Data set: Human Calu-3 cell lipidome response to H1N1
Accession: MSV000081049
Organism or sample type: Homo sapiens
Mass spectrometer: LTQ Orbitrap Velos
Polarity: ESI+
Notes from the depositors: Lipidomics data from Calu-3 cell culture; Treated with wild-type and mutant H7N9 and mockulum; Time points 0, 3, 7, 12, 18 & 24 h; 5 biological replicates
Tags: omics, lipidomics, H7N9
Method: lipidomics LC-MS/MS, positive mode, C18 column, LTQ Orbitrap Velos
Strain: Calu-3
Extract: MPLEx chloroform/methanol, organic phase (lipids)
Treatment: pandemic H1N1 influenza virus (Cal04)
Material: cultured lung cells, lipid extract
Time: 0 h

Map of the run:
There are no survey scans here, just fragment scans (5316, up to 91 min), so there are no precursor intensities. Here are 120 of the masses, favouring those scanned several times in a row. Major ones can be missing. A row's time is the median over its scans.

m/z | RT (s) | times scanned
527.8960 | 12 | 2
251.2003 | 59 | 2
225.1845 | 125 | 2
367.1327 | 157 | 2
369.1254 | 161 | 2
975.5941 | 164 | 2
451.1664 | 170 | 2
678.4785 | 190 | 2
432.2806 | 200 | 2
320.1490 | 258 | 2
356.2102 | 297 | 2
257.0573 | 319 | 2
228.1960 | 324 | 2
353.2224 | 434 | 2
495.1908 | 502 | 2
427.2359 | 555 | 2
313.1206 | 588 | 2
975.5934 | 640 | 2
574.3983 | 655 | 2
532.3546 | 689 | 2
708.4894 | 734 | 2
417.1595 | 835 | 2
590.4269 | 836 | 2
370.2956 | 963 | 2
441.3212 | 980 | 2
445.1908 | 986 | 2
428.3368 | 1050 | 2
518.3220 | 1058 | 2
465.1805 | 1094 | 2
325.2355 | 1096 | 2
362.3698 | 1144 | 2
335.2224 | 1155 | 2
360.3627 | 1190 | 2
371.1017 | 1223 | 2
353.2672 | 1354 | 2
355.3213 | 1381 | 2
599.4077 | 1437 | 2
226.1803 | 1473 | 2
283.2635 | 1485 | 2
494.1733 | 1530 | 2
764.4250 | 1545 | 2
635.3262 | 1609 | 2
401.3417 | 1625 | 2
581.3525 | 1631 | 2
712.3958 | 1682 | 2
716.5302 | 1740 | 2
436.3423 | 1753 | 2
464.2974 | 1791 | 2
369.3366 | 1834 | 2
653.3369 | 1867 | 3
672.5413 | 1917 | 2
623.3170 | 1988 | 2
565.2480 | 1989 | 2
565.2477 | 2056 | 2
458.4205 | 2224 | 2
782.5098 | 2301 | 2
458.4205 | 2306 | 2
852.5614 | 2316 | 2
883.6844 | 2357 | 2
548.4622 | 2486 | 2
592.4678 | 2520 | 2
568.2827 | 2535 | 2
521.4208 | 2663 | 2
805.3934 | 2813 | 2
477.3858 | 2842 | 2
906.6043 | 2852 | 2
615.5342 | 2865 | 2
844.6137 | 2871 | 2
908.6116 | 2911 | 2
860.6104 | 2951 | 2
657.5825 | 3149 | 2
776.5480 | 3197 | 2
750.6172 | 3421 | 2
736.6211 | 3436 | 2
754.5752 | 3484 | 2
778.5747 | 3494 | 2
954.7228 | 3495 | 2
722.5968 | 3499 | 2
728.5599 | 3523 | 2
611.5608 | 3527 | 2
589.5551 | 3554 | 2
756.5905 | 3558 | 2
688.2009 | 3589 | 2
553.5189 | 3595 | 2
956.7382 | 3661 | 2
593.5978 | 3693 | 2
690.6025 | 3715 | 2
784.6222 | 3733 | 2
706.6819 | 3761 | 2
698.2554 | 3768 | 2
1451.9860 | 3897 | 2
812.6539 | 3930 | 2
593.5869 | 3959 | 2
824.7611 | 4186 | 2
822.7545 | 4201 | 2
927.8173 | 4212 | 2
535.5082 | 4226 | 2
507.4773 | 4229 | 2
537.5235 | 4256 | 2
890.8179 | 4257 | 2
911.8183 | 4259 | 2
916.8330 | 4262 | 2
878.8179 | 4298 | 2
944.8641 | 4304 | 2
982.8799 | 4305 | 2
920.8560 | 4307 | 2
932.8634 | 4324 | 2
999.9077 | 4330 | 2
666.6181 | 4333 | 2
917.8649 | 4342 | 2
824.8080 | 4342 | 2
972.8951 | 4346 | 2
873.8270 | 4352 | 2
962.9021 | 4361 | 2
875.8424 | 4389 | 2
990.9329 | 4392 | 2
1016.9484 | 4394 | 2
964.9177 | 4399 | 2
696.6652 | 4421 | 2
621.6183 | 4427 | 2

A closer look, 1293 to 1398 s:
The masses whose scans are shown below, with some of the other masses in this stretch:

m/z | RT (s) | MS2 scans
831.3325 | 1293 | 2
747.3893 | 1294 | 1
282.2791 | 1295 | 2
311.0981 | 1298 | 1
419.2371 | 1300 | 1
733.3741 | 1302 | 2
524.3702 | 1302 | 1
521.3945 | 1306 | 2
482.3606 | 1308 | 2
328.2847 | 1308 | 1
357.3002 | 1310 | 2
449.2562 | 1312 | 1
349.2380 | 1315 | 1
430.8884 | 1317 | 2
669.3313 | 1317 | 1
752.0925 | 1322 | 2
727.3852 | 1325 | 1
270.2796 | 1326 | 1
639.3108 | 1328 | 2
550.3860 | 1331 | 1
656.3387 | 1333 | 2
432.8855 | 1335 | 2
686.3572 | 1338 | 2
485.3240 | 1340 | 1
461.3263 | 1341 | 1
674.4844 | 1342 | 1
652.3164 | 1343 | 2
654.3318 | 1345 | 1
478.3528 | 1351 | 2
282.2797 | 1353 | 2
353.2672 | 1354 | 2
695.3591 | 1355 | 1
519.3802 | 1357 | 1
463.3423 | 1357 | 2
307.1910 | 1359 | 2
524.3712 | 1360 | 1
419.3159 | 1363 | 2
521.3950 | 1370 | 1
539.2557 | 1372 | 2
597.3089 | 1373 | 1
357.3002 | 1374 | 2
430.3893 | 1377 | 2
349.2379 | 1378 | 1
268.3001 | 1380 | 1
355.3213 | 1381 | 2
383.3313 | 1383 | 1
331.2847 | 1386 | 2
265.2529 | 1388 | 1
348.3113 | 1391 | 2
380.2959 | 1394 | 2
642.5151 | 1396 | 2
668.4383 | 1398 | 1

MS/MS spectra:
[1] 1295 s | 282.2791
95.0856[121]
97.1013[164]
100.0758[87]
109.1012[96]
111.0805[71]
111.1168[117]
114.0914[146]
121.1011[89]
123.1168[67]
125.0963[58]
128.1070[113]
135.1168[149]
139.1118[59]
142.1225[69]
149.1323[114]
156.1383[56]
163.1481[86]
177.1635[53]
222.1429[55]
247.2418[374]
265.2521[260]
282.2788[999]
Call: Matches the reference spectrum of FA 18:1 amide: C18H35NO, ion [M+H]+.
Peak formulas, by exact mass: 95.0856: C7H11+; 97.1013: C7H13+; 100.0758: C5H10NO+; 109.1012: C8H13+; 111.0805: C7H11O+; 111.1168: C8H15+; 114.0914: C6H12NO+; 121.1011: C9H13+; 123.1168: C9H15+; 125.0963: C8H13O+; 128.1070: C7H14NO+; 135.1168: C10H15+; 139.1118: C9H15O+; 142.1225: C8H16NO+; 149.1323: C11H17+; 156.1383: C9H18NO+; 247.2418: C18H31+ (H2O + NH3 lost); 265.2521: C18H33O+ (NH3 lost); 282.2788: C18H36NO+ (precursor)

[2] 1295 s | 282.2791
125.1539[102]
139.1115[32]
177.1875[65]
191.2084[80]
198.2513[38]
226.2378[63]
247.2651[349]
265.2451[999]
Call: The ion is C18H36NO+. This scan alone may not settle the call. Some main peaks are unassigned, so the spectrum may be mixed.

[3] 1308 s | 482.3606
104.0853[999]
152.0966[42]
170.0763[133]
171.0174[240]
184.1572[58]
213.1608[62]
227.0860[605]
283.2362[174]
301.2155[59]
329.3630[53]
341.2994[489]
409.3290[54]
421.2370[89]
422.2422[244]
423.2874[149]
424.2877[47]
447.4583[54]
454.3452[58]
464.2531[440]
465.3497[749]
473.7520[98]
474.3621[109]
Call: The ion is C24H53NO6P+. This scan alone may not settle the call.

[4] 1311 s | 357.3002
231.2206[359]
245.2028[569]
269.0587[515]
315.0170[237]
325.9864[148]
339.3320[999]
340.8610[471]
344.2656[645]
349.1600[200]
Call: The ion is C21H41O4+. This scan alone may not settle the call.

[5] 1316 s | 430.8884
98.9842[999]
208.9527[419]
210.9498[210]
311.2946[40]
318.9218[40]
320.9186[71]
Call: Likely inorganic or metal-containing ion.

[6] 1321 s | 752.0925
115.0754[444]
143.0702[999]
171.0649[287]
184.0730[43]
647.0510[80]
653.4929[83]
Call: By mass alone: 143.0702 C7H11O3+, 115.0754 C6H11O2+. Ranked ion formulas (unconfirmed): C28H27NNaO22+ 0.47; C23H31NO25P+ 0.29; C30H26NO22+ 0.15.

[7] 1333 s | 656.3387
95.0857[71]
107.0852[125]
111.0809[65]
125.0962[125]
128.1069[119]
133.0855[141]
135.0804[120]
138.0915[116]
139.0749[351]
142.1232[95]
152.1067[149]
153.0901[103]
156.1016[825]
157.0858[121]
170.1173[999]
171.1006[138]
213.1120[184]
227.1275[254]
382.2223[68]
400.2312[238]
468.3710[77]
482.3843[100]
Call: By mass alone: 157.0858 C8H13O3+, 142.1232 C8H16NO+, 138.0915 C8H12NO+, 135.0804 C9H11O+, 128.1069 C7H14NO+, 125.0962 C8H13O+, 111.0809 C7H11O+, 107.0852 C8H11+, 95.0857 C7H11+.

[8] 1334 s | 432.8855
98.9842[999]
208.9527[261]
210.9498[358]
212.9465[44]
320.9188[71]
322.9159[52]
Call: Likely inorganic or metal-containing ion.

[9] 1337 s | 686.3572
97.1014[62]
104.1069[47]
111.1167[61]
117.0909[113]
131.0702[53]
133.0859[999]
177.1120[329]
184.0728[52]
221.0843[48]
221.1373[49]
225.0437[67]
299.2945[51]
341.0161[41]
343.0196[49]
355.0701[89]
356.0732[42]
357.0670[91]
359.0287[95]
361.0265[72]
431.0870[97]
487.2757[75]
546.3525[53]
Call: By mass alone: 133.0859 C6H13O3+, 131.0702 C6H11O3+, 117.0909 C6H13O2+, 111.1167 C8H15+, 97.1014 C7H13+.

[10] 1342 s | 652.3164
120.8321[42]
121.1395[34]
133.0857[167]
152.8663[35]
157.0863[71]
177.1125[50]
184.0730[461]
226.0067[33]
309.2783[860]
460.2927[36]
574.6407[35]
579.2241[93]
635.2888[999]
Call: Neutral losses: NH3 to 635.2888. By mass alone: 157.0863 C8H13O3+, 133.0857 C6H13O3+.

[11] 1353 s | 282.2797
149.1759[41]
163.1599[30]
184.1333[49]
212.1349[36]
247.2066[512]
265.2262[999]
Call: The ion is C18H36NO+. This scan alone may not settle the call. Some main peaks are unassigned, so the spectrum may be mixed.

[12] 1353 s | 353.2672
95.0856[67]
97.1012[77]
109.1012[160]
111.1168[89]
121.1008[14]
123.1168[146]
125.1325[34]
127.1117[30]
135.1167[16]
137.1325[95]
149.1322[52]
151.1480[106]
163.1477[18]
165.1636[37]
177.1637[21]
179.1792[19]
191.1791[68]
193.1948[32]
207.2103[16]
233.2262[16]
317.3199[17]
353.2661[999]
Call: Ranked ion formulas (unconfirmed): C21H37O4+ 0.51. The first would be C21H36O4 as [M+H]+. If C21H37O4+: assigned ions: 233.2262 C17H29+, 207.2103 C15H27+, 193.1948 C14H25+, 191.1791 C14H23+, 179.1792 C13H23+, 177.1637 C13H21+, 165.1636 C12H21+, 163.1477 C12H19+, 151.1480 C11H19+, 149.1322 C11H17+, 137.1325 C10H17+, 135.1167 C10H15+, 127.1117 C8H15O+, 125.1325 C9H17+, 123.1168 C9H15+, 121.1008 C9H13+, 111.1168 C8H15+, 109.1012 C8H13+, 97.1012 C7H13+, 95.0856 C7H11+.

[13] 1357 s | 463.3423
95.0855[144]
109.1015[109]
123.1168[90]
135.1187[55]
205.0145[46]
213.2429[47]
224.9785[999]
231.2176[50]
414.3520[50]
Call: By mass alone: 123.1168 C9H15+, 109.1015 C8H13+, 95.0855 C7H11+.

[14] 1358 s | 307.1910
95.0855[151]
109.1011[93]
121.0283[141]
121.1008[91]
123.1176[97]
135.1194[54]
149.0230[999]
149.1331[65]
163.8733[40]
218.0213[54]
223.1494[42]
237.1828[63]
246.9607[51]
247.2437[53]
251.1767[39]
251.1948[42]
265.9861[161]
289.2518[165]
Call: Tentative composition C18H27O4+. This spectrum alone may not be enough to confirm it.
Peak formulas, by exact mass: 95.0855: C7H11+; 109.1011: C8H13+; 121.0283: C7H5O2+; 121.1008: C9H13+; 123.1176: C9H15+; 149.0230: C8H5O3+; 149.1331: C11H17+

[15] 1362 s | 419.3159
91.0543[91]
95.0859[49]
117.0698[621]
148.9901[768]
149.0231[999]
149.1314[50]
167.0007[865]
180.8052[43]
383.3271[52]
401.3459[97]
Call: Tentative composition C26H43O4+.

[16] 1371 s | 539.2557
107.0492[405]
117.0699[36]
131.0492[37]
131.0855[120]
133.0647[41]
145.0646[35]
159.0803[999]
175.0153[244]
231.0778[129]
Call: By mass alone: 131.0855 C10H11+, 107.0492 C7H7O+. Ranked ion formulas (unconfirmed): C31H40O6P+ 0.48.

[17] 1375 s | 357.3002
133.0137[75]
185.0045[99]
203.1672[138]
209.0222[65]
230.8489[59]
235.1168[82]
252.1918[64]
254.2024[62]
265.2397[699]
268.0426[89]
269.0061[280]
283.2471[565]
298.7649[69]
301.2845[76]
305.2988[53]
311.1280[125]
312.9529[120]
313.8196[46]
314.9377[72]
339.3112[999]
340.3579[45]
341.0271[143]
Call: The ion is C21H41O4+. This scan alone may not settle the call.

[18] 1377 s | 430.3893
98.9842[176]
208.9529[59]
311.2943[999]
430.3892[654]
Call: Tentative composition C25H52NO4+.
Peak formulas, by exact mass: 311.2943: C20H39O2+; 430.3892: C25H52NO4+ (precursor)

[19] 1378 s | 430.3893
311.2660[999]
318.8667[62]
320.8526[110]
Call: Tentative composition C25H52NO4+. This scan alone may not settle the call. Some main peaks are unassigned, so the spectrum may be mixed.

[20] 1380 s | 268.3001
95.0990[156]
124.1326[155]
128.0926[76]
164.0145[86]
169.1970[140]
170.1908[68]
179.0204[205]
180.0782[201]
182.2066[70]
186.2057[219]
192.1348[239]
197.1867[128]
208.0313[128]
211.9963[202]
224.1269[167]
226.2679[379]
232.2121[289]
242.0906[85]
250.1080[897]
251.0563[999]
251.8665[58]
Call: Tentative composition C18H38N+.

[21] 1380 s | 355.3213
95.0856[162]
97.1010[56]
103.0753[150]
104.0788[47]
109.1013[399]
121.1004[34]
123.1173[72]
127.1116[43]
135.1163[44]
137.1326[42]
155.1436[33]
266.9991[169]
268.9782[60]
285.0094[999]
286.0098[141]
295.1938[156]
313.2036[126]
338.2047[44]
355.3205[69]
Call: By mass alone: 123.1173 C9H15+, 109.1013 C8H13+, 103.0753 C5H11O2+, 97.1010 C7H13+, 95.0856 C7H11+.

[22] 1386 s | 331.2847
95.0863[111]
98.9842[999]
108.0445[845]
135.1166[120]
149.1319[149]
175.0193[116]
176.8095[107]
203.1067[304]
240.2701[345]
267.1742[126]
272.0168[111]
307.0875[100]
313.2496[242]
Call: By mass alone: 108.0445 C6H6NO+.

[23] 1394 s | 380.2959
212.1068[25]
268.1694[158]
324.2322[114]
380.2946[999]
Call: C26H38NO+; most likely C26H37NO as [M+H]+. No structure assigned.
Peak formulas, by exact mass: 212.1068: C14H14NO+; 268.1694: C18H22NO+; 324.2322: C22H30NO+ (C4H8 lost); 380.2946: C26H38NO+ (precursor)
Candidates for C26H37NO [M+H]+, with the chance of each: 2-phenyl-N-(2,4,6-tritert-butylphenyl)acetamide, CC(C)(C)c1cc(C(C)(C)C)c(NC(=O)Cc2ccccc2)c(C(C)(C)C)c1 (0.22); Cc1ccc(C(=O)Nc2c(C(C)(C)C)cc(C(C)(C)C)cc2C(C)(C)C)cc1 (in silico) (0.04); other (0.74)

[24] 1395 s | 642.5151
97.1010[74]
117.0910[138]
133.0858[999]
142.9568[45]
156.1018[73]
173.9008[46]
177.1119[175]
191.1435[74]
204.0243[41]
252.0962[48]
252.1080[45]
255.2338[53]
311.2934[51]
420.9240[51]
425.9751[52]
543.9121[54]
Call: C33H72NO10+; most likely C33H68O10 as [M+NH4]+. No structure assigned. Likely class: Organooxygen compounds.
Peak formulas, by exact mass: 97.1010: C7H13+; 117.0910: C6H13O2+; 133.0858: C6H13O3+; 156.1018: C8H14NO2+; 177.1119: C8H17O4+; 191.1435: C13H19O+; 252.1080: C9H18NO7+; 311.2934: C20H39O2+

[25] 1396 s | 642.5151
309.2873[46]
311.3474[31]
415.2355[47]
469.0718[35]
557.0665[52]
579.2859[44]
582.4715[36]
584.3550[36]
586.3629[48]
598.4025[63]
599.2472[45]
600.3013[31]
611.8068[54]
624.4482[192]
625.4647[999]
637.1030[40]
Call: The ion is C33H72NO10+. This scan alone may not settle the call. Some main peaks are unassigned, so the spectrum may be mixed.

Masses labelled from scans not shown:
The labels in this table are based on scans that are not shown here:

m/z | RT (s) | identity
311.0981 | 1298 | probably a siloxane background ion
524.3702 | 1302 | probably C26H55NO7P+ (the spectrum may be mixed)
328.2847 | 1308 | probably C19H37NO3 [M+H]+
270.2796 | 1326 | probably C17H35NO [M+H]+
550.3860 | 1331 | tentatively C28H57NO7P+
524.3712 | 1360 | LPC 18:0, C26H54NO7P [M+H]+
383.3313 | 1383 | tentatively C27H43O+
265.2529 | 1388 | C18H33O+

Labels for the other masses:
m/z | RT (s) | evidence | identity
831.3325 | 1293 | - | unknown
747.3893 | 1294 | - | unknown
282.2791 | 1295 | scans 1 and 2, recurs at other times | putatively FA 18:1 amide, C18H35NO [M+H]+, usually a lab contaminant (perhaps background, or a peak's tail)
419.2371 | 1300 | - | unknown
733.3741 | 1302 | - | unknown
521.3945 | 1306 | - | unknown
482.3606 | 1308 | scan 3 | probably C24H53NO6P+
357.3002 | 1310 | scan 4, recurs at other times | probably C21H41O4+ (perhaps background, or a peak's tail)
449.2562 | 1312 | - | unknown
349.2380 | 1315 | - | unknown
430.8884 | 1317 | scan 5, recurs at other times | probably an inorganic or metal-containing ion (perhaps background, or a peak's tail)
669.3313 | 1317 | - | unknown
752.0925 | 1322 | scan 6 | unknown
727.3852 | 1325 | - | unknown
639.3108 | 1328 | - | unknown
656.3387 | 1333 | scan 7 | unknown
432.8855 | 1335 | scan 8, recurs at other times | probably an inorganic or metal-containing ion (perhaps background, or a peak's tail)
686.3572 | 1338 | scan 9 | unknown
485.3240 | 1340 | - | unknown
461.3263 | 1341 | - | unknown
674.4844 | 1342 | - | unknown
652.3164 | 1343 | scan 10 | unknown
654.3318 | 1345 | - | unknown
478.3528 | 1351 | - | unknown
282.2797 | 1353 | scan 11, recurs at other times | probably C18H36NO+ (the spectrum may be mixed) (perhaps background, or a peak's tail)
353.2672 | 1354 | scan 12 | unknown
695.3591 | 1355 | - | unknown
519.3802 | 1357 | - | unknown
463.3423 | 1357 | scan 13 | unknown
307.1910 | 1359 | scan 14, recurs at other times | tentatively C18H27O4+ (perhaps background, or a peak's tail)
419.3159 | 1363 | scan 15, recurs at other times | tentatively C26H43O4+ (perhaps background, or a peak's tail)
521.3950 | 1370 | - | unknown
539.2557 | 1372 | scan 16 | unknown
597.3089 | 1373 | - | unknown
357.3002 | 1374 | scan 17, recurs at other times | probably C21H41O4+ (perhaps background, or a peak's tail)
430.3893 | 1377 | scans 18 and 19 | tentatively C25H52NO4+
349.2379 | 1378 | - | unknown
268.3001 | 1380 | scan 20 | tentatively C18H38N+
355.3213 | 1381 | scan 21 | unknown
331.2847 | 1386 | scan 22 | unknown
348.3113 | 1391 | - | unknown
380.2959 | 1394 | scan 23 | probably C26H37NO [M+H]+
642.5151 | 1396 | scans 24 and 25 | probably C33H68O10 [M+NH4]+
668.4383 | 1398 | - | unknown